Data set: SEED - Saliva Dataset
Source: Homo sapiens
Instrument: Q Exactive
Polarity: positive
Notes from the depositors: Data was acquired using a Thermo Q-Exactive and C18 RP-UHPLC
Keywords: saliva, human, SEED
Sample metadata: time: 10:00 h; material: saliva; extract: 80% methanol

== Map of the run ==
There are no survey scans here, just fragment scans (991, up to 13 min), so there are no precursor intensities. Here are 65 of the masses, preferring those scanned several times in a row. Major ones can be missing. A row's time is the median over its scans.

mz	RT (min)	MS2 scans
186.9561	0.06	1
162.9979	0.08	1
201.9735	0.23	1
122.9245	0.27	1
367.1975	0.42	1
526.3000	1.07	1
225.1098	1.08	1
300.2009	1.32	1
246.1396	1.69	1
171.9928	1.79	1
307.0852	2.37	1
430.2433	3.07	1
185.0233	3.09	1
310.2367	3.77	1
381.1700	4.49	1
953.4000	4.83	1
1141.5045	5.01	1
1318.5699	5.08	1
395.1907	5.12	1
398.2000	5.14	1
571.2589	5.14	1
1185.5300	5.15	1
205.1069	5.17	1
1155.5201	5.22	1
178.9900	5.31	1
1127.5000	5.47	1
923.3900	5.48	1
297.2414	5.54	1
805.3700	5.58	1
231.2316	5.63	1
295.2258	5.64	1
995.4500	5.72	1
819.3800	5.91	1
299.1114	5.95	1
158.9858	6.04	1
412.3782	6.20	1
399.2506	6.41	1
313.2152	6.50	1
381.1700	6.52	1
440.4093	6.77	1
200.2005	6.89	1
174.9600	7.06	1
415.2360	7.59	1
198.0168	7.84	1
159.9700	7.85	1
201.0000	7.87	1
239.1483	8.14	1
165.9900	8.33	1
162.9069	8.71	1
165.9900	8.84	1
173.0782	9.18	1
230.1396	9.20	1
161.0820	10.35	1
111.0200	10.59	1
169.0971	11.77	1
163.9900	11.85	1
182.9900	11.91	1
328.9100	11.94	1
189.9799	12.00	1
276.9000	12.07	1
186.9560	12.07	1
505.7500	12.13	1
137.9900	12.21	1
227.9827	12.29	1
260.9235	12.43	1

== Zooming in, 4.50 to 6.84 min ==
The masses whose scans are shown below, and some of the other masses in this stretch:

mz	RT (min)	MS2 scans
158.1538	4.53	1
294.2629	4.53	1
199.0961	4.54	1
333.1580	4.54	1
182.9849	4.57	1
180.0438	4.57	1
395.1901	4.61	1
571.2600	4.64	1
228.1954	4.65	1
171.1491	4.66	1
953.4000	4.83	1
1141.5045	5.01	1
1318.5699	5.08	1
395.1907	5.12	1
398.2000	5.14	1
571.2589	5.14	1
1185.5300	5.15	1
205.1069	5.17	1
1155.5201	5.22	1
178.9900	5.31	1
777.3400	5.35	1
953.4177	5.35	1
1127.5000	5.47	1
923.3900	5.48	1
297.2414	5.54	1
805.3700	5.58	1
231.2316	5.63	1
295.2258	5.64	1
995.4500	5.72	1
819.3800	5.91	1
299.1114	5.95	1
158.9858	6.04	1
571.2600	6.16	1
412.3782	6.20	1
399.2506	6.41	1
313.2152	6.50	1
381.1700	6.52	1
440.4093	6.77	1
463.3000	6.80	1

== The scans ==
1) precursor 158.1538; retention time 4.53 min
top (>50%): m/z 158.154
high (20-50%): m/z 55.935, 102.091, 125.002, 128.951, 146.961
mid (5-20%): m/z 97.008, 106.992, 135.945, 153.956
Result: Likely formula C9H19NO ([M+H]+, ion C9H20NO+). Some main peaks are unassigned, so the spectrum may be mixed.

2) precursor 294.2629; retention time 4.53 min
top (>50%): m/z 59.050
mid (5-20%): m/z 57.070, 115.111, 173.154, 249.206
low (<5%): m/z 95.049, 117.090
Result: Ion formula probably C15H36NO4+.
Structure candidates for C15H32O4 [M+NH4]+, most likely first:
1-[2-[2-(2-ethoxypropoxy)propoxy]propoxy]butane, CCCCOCC(C)OCC(C)OCC(C)OCC 0.17
CCCCOC(C)COC(C)COC(C)COCC 0.04
none of these 0.79

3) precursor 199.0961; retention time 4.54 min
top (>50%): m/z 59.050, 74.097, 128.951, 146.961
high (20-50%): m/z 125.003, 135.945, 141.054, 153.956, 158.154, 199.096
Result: Composition C10H15O4+; not identified further. This scan alone may not settle the call. Some main peaks are unassigned, so the spectrum may be mixed.

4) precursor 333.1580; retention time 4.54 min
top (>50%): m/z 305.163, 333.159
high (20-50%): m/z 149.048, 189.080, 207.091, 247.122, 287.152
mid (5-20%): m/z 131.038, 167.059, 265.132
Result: Candidate ion formulas, none certain: C13H25N4O4S+ 0.10. Precursor loses CO to 305.163, CH2O2 to 287.152.

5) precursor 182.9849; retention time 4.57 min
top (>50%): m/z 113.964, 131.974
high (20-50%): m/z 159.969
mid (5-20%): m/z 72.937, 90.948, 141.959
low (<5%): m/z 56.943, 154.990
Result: Likely inorganic or metal-containing ion.

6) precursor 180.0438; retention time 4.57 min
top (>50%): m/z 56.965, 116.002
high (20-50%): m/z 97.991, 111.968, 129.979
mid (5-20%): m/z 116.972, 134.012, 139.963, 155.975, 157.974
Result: Likely calcium adduct ion: CaC6H10N3O+.

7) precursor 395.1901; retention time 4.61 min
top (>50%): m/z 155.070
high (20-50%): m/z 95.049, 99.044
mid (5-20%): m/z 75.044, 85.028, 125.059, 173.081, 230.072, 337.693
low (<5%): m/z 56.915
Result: Likely formula C17H30O10 ([M+H]+, ion C17H31O10+).
Structure candidates for C17H30O10 [M+H]+, most likely first:
COCC1OC(OC2C3COC(O3)C(OC)C2OC)C(OC)C(OC)C1O (in silico) 0.10
COCC1OC(OC2C3COC(O3)C(O)C2OC)C(OC)C(OC)C1OC (in silico) 0.03
COCC1OC(OC2C=C(OC)C(O)OC2CO)C(OC)C(OC)C1OC 0.03
COCC1OC(OC2C3COC(O3)C(OC)C2OC)C(O)C(OC)C1OC (in silico) 0.03
none of these 0.81

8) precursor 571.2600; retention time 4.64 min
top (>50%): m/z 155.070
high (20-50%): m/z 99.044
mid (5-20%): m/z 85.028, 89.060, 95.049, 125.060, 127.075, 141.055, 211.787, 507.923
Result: Likely formula C24H42O15 ([M+H]+, ion C24H43O15+).
Structure candidates for C24H44O16 [M+H-H2O]+, most likely first:
COCC1OC(OC2C(COC)OC(OC3C(COC)OC(O)C(OC)C3O)C(OC)C2O)C(OC)C(O)C1O 0.14
COCC1OC(OC2C(COC)OC(OC3C(COC)OC(O)C(O)C3OC)C(O)C2OC)C(O)C(OC)C1O 0.06
COC1C(O)OC(CO)C(OC2OC(CO)C(OC3OC(CO)C(O)C(OC)C3OC)C(OC)C2OC)C1OC 0.04
none of these 0.76

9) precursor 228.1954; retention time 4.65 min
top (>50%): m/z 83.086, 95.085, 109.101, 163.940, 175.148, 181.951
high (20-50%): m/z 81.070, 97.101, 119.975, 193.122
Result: Composition C13H26NO2+; not identified further.

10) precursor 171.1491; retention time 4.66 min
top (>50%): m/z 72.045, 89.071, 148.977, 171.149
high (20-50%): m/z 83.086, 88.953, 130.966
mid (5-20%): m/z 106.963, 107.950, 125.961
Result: Composition C9H19N2O+; not identified further.

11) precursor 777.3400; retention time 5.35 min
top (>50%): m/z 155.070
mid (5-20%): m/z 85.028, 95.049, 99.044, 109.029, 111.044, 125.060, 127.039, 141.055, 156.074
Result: Fragments with one fitting formula: 141.055 C7H9O3+, 109.029 C6H5O2+, 99.044 C5H7O2+, 95.049 C6H7O+, 85.028 C4H5O2+.

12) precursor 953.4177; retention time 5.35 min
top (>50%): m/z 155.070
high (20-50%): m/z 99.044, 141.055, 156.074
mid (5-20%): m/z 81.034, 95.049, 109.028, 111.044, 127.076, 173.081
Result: Fragments with one fitting formula: 155.070 C8H11O3+, 141.055 C7H9O3+, 109.028 C6H5O2+, 99.044 C5H7O2+, 95.049 C6H7O+.

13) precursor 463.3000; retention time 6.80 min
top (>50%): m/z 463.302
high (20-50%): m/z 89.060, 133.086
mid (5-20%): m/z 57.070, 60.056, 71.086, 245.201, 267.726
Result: Candidate ion formulas, none certain: C22H43N2O8+ 0.35. Fragments with one fitting formula: 133.086 C6H13O3+, 89.060 C4H9O2+, 71.086 C5H11+, 57.070 C4H9+. Possible markers: 133.086 (polyethylene glycol unit), 89.060 (polyethylene glycol unit).

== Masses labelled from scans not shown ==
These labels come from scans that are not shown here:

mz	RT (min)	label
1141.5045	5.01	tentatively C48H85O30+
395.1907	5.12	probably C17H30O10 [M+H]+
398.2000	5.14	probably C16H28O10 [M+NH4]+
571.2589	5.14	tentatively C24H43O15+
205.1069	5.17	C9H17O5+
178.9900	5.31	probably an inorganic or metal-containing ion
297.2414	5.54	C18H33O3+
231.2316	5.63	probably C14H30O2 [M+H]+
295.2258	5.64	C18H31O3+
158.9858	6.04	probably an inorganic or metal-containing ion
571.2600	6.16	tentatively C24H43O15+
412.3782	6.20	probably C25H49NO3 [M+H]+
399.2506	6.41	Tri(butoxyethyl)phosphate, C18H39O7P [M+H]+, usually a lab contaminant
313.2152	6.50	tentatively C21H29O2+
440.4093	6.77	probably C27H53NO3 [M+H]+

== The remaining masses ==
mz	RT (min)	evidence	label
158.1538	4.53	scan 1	probably C9H19NO [M+H]+ (the spectrum may be mixed)
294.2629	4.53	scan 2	tentatively C15H36NO4+
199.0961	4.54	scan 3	probably C10H15O4+ (the spectrum may be mixed)
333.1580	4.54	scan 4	unknown
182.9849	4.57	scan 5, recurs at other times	probably an inorganic or metal-containing ion (perhaps background, or a peak's tail)
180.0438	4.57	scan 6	probably a calcium adduct ion
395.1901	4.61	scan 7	probably C17H30O10 [M+H]+
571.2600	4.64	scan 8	probably C24H42O15 [M+H]+
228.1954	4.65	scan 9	C13H26NO2+
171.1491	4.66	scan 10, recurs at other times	probably C9H19N2O+ (perhaps background, or a peak's tail)
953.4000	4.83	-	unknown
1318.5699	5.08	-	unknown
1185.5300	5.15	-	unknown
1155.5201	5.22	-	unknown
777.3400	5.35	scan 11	unknown
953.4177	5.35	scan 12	unknown
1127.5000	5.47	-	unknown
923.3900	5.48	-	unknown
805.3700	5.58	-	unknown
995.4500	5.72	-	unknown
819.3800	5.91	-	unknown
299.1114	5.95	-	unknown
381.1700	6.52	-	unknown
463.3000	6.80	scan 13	unknown